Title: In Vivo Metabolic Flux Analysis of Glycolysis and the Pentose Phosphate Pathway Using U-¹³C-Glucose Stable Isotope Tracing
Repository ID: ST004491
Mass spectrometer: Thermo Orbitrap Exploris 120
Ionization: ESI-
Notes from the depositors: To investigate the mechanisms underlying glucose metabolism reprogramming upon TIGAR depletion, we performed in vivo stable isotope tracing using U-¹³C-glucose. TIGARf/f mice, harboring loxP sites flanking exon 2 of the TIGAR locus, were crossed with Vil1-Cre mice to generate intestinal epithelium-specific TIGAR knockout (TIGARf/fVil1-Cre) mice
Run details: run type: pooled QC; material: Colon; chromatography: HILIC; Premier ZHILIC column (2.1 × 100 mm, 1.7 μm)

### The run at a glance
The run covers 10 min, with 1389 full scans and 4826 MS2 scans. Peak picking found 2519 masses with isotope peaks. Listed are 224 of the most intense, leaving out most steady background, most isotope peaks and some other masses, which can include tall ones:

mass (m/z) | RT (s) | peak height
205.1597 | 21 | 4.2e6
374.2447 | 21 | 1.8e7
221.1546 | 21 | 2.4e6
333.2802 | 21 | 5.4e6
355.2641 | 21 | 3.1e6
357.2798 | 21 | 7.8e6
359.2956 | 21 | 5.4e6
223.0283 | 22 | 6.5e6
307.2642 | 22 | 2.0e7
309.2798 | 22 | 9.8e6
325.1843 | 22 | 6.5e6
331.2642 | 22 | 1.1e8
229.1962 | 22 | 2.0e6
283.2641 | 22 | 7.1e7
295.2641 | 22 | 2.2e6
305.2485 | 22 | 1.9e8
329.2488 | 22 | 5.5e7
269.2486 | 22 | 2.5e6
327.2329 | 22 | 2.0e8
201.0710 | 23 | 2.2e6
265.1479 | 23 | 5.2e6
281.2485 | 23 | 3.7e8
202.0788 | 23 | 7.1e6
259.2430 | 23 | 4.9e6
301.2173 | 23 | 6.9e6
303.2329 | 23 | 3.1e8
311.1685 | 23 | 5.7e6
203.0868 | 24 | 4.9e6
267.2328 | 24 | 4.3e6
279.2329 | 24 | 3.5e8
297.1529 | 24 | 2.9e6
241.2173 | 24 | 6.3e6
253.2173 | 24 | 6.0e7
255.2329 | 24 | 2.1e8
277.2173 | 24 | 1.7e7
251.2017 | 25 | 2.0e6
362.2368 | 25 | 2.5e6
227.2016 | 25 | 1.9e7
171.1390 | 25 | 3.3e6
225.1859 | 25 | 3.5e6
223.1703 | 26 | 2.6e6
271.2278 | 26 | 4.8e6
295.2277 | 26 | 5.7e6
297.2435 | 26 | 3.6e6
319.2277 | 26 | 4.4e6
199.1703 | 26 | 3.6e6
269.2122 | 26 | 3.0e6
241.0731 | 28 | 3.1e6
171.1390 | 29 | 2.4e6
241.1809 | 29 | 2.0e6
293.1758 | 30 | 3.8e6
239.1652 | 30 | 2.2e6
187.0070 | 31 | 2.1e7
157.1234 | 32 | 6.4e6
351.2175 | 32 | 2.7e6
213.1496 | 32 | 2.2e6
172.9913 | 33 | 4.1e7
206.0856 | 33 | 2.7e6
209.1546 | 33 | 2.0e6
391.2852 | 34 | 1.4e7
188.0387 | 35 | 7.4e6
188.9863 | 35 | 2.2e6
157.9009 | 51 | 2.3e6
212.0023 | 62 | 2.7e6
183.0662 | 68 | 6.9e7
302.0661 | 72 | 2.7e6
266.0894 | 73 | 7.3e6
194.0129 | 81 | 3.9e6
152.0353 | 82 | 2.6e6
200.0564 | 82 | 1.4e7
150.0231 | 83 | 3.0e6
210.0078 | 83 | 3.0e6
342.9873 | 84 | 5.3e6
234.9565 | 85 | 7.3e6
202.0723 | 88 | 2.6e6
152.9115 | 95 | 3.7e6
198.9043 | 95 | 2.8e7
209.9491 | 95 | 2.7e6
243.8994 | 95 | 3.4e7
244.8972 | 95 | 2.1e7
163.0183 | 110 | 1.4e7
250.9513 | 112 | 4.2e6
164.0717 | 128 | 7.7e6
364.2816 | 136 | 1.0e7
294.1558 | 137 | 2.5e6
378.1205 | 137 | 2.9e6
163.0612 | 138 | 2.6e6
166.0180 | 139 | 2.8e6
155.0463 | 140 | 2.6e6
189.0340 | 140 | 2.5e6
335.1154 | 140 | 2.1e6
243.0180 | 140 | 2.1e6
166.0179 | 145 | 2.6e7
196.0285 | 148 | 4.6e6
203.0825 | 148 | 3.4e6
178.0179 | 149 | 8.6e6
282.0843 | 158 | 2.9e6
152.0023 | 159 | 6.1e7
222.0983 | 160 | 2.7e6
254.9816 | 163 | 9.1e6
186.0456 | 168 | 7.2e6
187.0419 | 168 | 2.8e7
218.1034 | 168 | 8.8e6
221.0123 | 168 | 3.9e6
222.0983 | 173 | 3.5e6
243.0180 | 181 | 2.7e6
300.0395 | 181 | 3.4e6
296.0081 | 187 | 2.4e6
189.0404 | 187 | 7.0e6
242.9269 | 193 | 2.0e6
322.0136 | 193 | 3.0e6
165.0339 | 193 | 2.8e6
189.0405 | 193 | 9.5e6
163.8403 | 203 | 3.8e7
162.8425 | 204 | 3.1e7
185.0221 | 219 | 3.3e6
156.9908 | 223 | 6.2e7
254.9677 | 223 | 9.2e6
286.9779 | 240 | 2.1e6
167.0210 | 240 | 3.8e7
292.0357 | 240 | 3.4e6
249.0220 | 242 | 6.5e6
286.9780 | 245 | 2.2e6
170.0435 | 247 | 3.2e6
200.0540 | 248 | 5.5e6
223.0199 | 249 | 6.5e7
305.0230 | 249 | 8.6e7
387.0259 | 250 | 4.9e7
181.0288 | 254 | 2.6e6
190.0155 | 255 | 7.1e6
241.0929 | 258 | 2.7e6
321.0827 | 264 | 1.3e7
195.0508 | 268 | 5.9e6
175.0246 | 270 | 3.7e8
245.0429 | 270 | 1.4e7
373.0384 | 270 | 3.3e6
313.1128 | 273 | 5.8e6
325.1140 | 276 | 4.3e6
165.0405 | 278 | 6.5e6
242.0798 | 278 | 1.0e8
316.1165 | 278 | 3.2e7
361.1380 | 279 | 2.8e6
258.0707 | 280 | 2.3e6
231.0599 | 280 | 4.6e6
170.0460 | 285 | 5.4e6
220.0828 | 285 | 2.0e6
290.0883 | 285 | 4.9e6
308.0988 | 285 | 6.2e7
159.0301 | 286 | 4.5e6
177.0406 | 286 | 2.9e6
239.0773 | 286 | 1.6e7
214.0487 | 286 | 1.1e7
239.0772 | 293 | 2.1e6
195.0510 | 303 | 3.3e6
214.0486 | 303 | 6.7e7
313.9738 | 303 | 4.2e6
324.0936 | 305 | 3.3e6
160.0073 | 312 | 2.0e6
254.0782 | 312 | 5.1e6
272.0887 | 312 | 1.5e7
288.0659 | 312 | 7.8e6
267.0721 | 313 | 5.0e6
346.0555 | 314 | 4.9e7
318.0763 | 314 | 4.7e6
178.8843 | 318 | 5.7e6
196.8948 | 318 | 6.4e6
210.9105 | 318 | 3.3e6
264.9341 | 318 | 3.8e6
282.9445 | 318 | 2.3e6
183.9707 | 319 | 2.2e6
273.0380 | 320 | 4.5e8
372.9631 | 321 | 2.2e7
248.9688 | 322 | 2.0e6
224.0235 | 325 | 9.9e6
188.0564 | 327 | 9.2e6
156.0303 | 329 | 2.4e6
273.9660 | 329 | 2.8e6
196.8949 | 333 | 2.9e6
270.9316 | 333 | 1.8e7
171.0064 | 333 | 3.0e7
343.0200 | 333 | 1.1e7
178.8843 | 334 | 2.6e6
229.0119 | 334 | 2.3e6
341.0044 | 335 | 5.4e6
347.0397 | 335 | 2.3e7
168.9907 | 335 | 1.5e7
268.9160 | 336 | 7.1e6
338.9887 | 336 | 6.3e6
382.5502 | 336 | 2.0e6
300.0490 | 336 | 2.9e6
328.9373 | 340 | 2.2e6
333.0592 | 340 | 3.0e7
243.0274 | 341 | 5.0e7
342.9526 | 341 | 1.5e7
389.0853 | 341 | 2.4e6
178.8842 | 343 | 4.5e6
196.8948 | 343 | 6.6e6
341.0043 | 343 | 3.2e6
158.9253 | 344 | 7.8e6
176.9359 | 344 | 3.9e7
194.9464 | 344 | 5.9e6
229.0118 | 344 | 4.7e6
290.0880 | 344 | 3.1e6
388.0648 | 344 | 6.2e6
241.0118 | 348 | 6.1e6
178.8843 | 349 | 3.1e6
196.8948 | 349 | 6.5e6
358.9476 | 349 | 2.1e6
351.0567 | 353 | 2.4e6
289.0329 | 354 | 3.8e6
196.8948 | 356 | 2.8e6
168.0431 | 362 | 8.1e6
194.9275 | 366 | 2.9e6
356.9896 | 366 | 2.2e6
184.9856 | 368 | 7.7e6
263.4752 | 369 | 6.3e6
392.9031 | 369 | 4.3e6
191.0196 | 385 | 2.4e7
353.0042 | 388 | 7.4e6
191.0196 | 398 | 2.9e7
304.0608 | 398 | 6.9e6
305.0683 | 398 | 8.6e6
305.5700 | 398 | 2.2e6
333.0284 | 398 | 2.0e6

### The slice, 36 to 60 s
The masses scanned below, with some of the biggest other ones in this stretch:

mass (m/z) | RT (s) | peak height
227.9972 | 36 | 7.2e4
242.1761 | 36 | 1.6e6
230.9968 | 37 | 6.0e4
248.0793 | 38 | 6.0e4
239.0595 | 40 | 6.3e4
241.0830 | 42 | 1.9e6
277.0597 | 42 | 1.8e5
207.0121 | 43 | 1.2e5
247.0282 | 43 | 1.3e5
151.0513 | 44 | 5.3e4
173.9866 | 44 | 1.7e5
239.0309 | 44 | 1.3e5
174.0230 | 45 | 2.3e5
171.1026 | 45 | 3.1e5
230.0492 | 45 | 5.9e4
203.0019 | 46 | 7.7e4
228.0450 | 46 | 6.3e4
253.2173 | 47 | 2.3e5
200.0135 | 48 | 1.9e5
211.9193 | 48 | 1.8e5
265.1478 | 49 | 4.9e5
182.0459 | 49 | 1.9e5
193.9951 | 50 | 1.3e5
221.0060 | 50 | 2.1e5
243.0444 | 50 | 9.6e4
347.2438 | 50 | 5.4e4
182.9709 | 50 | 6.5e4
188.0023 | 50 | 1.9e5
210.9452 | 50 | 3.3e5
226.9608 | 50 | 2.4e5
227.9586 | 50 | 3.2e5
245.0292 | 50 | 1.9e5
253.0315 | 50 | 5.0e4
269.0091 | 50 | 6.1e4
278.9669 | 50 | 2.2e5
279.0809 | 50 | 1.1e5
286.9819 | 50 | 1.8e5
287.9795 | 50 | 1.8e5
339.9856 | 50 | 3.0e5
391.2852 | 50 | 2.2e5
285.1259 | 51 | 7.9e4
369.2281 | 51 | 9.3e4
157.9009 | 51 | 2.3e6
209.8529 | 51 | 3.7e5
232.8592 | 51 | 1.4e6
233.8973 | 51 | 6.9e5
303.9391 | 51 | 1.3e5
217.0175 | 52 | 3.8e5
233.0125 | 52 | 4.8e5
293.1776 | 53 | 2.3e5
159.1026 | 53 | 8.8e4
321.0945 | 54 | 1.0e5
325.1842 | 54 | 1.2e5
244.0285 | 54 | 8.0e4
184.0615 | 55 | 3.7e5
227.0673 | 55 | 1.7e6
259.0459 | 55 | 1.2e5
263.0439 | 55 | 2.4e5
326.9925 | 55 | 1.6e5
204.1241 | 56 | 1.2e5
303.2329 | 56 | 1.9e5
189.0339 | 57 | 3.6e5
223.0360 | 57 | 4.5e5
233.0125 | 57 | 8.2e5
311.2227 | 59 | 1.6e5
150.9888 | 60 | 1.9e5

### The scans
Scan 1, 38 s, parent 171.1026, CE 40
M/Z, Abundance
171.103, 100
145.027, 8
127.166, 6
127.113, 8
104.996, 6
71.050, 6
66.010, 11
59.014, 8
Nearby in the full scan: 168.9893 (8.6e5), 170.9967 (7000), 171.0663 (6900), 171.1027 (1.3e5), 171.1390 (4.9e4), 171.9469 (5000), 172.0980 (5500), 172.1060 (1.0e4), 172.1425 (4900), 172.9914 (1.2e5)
Best ion formula, uncertain: C9H15O3-.

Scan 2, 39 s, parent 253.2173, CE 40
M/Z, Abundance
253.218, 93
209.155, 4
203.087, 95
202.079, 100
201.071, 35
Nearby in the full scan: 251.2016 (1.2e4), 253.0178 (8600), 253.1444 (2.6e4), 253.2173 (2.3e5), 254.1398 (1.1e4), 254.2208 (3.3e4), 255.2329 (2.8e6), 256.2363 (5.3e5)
Ion C16H29O2-, likely [M-H]- of C16H30O2; structure open. Some main peaks are unassigned, so the spectrum may be mixed.

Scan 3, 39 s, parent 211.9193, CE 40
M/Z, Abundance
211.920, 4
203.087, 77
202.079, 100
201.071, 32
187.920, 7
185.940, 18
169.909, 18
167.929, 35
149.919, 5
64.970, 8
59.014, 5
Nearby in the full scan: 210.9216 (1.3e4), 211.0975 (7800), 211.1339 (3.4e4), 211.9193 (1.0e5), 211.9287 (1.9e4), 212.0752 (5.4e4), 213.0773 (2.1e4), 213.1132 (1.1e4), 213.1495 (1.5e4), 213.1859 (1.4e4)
Likely inorganic or metal-containing ion.

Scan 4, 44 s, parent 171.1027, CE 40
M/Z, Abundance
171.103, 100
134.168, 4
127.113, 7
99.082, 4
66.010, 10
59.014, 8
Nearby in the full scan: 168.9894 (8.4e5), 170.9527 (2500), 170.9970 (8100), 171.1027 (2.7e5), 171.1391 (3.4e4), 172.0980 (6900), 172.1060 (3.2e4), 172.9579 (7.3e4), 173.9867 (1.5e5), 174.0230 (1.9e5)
Ion C9H15O3-, likely [M-H]- of C9H16O3; structure open.
Peak assignments:
- 171.103 C9H15O3- precursor
- 127.113 C8H15O- (loss of CO2)
- 99.082 C6H11O- (loss of C3H4O2)
- 59.014 C2H3O2-

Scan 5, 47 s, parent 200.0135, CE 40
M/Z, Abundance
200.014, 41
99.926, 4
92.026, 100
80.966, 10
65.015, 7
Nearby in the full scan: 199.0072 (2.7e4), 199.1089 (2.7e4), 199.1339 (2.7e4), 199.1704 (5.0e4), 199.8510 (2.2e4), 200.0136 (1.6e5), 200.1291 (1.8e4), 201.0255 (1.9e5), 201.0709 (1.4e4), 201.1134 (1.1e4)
Ion C6H6N3O3S-, likely [M-H]- of C6H7N3O3S; structure open.
Peak assignments:
- 200.014 C6H6N3O3S- precursor
- 92.026 C4H2N3-
- 80.966 HO3S-
- 65.015 C3HN2-

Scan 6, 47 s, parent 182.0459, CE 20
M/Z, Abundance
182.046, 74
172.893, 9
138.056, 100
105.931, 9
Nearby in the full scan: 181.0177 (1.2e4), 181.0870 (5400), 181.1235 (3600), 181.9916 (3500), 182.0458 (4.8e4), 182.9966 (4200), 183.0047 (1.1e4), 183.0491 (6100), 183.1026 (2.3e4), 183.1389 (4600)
Ion C8H8NO4-, likely [M-H]- of C8H9NO4; structure open.
Peak assignments:
- 182.046 C8H8NO4- precursor
- 138.056 C7H8NO2- (loss of CO2)

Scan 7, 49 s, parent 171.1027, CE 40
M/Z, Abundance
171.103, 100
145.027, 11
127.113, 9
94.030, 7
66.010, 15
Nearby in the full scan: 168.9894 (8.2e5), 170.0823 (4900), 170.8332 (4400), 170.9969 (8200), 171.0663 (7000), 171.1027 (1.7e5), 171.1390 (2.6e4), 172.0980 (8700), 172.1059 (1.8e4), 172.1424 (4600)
Ion C9H15O3-, likely [M-H]- of C9H16O3; structure open.

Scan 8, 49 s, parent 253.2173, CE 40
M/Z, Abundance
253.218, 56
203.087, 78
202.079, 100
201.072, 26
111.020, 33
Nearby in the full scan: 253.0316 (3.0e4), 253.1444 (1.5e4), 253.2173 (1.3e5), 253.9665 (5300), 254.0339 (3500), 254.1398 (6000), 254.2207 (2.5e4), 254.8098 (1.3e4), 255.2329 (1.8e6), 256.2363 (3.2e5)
Ion C16H29O2-, likely [M-H]- of C16H30O2; structure open. Some main peaks are unassigned, so the spectrum may be mixed.

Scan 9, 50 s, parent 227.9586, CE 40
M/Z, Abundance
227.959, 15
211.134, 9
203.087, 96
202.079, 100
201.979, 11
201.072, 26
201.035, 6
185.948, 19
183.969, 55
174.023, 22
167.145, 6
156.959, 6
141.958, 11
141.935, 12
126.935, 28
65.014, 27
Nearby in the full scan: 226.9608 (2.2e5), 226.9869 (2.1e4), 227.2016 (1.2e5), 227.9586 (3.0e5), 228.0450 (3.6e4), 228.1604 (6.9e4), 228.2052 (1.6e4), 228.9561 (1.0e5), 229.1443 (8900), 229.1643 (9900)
Losses from the precursor: C2H2O to 185.948, CO2 to 183.969, C3H2O3 to 141.958.

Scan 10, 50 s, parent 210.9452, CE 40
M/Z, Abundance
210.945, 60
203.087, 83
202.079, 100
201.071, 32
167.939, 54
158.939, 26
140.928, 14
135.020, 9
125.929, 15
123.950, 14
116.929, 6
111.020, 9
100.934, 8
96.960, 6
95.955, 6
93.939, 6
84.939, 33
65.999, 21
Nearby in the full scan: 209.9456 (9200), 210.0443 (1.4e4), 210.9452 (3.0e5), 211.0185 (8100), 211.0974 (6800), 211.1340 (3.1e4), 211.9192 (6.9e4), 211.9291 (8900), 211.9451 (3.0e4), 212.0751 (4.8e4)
Likely inorganic or metal-containing ion.

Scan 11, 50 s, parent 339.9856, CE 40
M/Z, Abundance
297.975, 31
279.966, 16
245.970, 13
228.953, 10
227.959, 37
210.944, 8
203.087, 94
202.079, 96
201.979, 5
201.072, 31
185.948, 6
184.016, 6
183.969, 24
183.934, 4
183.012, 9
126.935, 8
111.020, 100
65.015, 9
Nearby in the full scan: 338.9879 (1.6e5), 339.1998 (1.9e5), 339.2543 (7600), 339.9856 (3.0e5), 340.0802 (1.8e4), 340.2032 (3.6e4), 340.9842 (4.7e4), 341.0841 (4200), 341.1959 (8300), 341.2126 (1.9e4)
Losses from the precursor: C2H2O to 297.975, C2H4O2 to 279.966. By mass alone: 111.020 C4H3N2O2-.

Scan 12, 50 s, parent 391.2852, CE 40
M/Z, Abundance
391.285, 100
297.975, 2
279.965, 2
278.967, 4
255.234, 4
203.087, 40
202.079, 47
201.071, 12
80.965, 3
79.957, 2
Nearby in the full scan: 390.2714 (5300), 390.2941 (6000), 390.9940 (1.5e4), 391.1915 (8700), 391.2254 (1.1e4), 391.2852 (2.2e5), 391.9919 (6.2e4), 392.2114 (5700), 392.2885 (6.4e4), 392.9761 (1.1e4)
Composition C24H39O4-; not identified further. A better scan would help confirm this.

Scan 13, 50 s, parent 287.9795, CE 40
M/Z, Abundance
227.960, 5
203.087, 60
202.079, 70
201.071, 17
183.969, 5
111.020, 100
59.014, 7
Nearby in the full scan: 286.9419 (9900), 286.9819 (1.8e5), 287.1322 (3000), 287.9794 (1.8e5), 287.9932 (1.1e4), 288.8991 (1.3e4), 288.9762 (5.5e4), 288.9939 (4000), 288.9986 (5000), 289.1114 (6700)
Best ion formula, uncertain: C7H5F3NO6S-. This ion alone may not settle the call. Some main peaks are unassigned, so the spectrum may be mixed.

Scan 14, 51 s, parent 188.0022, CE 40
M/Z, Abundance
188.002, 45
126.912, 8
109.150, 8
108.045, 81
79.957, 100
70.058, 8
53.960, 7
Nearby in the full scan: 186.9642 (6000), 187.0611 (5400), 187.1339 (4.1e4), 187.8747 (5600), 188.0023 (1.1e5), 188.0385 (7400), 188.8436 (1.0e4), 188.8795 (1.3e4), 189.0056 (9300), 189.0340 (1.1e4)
Ion C6H6NO4S-, likely [M-H]- of C6H7NO4S; structure open.
Peak assignments:
- 188.002 C6H6NO4S- precursor
- 108.045 C6H6NO- (loss of SO3)
Candidates for C6H7NO4S [M-H]-, with the chance of each:
- 2-Aminophenyl sulfate, Nc1ccccc1OS(=O)(=O)O 0.13
- 2-aminophenol-4-sulfonic acid, Nc1cc(S(=O)(=O)O)ccc1O 0.12
- Cc1ccc(OS(=O)(=O)O)cn1 (in silico) 0.08
- none of these 0.67

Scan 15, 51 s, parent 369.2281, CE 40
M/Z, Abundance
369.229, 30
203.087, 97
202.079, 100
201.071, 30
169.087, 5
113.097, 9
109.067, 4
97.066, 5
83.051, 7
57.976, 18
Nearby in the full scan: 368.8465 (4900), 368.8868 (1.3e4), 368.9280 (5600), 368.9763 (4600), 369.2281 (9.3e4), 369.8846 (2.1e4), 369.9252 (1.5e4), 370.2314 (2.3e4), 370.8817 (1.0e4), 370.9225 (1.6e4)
Composition C20H33O6-; not identified further. A better scan would help confirm this.

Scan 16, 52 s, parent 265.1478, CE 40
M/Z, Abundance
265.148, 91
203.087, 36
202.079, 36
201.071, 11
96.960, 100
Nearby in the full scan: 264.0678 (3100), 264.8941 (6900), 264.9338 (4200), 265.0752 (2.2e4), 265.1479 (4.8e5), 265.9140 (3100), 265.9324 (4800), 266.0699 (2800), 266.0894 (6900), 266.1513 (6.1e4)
Likely Dodecyl sulfate, CCCCCCCCCCCCOS(=O)(=O)O or a close isomer (C12H26O4S, [M-H]-). Class: Organic sulfuric acids and derivatives.
Peak assignments:
- 265.148 C12H25O4S- precursor
- 96.960 HO4S-

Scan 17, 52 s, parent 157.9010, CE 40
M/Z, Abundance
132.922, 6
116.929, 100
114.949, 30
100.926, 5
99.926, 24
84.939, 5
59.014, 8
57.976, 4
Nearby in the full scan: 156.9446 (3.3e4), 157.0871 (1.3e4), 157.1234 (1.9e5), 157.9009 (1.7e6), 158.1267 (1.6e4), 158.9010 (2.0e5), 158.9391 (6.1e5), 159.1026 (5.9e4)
Likely inorganic or metal-containing ion.

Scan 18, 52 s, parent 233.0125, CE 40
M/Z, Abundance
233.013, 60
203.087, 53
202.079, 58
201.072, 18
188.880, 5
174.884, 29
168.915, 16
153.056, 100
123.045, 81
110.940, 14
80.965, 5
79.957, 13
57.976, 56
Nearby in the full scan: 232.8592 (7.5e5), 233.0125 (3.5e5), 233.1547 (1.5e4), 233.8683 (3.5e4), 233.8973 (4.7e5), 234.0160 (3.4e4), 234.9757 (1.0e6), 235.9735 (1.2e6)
Ion C8H9O6S-, likely [M-H]- of C8H10O6S; structure open. The spectrum may be mixed.

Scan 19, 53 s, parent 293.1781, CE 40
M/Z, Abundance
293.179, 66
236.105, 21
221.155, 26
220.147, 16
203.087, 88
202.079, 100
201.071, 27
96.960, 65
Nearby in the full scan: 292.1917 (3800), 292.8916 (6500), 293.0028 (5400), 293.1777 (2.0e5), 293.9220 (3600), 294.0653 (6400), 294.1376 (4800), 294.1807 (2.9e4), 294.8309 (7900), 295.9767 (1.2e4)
Probably not a sample metabolite as such: copper adduct ion, CuC14H32NO-.

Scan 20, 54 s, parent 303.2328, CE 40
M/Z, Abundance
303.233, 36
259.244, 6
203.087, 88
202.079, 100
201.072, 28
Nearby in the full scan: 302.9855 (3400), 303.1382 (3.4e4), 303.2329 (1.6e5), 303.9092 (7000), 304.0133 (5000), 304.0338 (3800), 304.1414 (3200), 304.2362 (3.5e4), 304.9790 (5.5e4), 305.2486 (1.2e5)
Best ion formula, uncertain: C20H31O2-. Some main peaks are unassigned, so the spectrum may be mixed.

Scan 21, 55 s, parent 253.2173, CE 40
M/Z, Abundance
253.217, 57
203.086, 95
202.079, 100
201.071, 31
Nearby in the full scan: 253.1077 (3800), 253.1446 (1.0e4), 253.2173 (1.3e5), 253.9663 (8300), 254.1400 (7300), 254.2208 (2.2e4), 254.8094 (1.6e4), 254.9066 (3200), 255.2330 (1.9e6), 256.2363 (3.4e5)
Ion C16H29O2-, likely [M-H]- of C16H30O2; structure open. Some main peaks are unassigned, so the spectrum may be mixed.

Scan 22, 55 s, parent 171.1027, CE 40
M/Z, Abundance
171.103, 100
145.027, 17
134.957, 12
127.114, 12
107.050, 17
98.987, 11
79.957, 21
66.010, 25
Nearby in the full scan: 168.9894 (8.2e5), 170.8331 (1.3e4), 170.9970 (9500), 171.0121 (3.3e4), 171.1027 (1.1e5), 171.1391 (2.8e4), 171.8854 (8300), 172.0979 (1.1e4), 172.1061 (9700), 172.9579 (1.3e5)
Best ion formula, uncertain: C9H15O3-.

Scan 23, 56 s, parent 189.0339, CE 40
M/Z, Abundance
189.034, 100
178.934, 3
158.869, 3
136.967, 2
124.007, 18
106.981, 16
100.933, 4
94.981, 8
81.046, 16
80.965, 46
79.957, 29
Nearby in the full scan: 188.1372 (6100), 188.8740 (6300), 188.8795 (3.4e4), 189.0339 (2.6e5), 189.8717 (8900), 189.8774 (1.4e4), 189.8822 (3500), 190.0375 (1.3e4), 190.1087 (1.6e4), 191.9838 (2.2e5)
Composition C6H9N2O3S-; not identified further.
Peak assignments:
- 189.034 C6H9N2O3S- precursor
- 124.007 C2H6NO3S- (loss of C4H3N)
- 106.981 C2H3O3S- (loss of C4H6N2)
- 94.981 CH3O3S- (loss of C5H6N2)
- 81.046 C4H5N2-
- 80.965 HO3S-

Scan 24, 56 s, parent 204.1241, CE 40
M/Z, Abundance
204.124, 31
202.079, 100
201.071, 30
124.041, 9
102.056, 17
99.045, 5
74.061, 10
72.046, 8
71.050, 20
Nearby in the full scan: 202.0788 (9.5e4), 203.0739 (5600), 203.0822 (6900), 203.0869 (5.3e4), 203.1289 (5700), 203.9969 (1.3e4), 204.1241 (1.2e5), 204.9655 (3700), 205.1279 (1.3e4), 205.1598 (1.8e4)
Composition C9H18NO4-; not identified further.

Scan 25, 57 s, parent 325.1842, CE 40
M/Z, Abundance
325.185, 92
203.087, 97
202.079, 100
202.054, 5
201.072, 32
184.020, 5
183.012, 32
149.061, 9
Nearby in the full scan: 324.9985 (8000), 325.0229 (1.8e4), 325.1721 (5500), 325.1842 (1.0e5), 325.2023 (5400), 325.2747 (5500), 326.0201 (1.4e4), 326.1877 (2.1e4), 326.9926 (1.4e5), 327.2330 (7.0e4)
Tentative formulas, best first: C19H22FN4- 0.10.

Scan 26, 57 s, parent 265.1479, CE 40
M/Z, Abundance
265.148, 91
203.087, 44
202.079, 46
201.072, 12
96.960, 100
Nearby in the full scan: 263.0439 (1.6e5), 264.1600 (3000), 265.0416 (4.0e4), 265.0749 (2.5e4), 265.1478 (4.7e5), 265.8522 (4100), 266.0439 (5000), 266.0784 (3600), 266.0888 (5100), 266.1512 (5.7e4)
Likely Dodecyl sulfate, CCCCCCCCCCCCOS(=O)(=O)O or a close isomer (C12H26O4S, [M-H]-).

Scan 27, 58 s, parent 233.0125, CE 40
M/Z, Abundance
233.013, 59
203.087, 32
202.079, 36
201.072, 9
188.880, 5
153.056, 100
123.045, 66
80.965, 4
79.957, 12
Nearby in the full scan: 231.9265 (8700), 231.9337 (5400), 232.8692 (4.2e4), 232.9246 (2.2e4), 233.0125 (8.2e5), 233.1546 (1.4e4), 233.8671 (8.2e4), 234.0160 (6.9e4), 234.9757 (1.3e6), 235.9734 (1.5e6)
Ion C8H9O6S-, likely [M-H]- of C8H10O6S; structure open. Class: Organic sulfuric acids and derivatives.
Peak assignments:
- 233.013 C8H9O6S- precursor
- 153.056 C8H9O3- (loss of SO3)
- 123.045 C7H7O2-
- 80.965 HO3S-
Candidates for C8H10O6S [M-H]-, with the chance of each:
- Hydroxy Tyrosol 4-Sulfate, O=S(=O)(O)Oc1ccc(CCO)cc1O 0.08
- Hydroxytyrosol 3'-sulfate, O=S(=O)(O)Oc1cc(CCO)ccc1O 0.07
- none of these 0.85

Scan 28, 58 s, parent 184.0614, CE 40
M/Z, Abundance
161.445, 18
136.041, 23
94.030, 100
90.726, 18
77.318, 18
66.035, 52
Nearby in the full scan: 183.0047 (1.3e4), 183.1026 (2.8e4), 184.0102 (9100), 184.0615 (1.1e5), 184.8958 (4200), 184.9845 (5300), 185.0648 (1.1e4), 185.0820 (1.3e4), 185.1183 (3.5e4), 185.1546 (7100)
Ion C8H10NO4-, likely [M-H]- of C8H11NO4; structure open.
Peak assignments:
- 136.041 C7H6NO2- (loss of CH4O2)
- 94.030 C5H4NO- (loss of C3H6O3)
- 66.035 C4H4N-

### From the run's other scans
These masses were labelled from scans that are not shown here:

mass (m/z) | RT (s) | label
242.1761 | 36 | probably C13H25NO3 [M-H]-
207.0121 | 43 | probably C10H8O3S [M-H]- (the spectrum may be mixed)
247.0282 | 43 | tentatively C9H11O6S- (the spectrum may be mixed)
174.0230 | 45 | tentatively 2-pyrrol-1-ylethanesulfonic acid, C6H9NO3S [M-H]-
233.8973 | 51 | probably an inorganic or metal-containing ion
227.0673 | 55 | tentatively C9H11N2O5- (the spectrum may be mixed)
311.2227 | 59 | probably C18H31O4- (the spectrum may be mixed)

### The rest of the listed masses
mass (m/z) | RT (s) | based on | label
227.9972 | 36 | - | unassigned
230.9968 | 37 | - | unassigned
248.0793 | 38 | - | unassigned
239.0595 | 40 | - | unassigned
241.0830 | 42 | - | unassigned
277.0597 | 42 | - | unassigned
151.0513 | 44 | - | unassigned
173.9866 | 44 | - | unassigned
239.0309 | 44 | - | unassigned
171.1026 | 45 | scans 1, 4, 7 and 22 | probably C9H16O3 [M-H]-
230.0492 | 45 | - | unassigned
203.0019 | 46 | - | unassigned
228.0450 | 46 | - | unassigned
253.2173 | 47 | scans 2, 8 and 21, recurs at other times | probably C16H30O2 [M-H]- (the spectrum may be mixed) (perhaps background, or a peak's tail)
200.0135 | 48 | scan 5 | probably C6H7N3O3S [M-H]-
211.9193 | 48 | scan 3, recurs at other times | probably an inorganic or metal-containing ion (perhaps background, or a peak's tail)
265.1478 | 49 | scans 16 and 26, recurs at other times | likely Dodecyl sulfate or an isomer, C12H26O4S [M-H]-, usually a lab contaminant (perhaps background, or a peak's tail)
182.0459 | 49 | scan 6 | probably C8H9NO4 [M-H]-
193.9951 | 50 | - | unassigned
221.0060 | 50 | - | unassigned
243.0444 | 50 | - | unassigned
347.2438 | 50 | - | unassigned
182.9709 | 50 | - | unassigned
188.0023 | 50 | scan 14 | probably C6H7NO4S [M-H]-
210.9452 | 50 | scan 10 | probably an inorganic or metal-containing ion
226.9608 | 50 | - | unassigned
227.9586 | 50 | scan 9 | unassigned
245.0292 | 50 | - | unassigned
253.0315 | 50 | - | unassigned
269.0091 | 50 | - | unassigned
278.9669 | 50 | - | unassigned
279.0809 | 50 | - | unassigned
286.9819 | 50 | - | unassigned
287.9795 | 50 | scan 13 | tentatively C7H5F3NO6S- (the spectrum may be mixed)
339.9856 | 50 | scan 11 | unassigned
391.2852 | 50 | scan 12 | probably C24H39O4-
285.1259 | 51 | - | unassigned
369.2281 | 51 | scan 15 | probably C20H33O6-
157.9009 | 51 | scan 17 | probably an inorganic or metal-containing ion
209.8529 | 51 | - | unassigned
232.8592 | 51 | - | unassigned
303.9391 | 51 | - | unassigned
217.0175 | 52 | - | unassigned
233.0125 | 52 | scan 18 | probably C8H10O6S [M-H]- (the spectrum may be mixed)
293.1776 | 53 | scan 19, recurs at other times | probably a copper adduct ion (perhaps background, or a peak's tail)
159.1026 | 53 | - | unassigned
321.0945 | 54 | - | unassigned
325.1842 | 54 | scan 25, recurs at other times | unassigned (perhaps background, or a peak's tail)
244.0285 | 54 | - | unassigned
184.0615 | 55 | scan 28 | probably C8H11NO4 [M-H]-
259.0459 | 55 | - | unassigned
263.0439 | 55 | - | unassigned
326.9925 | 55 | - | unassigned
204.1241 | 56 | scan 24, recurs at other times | probably C9H18NO4- (perhaps background, or a peak's tail)
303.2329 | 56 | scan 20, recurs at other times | tentatively C20H31O2- (the spectrum may be mixed) (perhaps background, or a peak's tail)
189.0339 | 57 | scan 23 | C6H9N2O3S-
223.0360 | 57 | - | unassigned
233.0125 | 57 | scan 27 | probably C8H10O6S [M-H]-
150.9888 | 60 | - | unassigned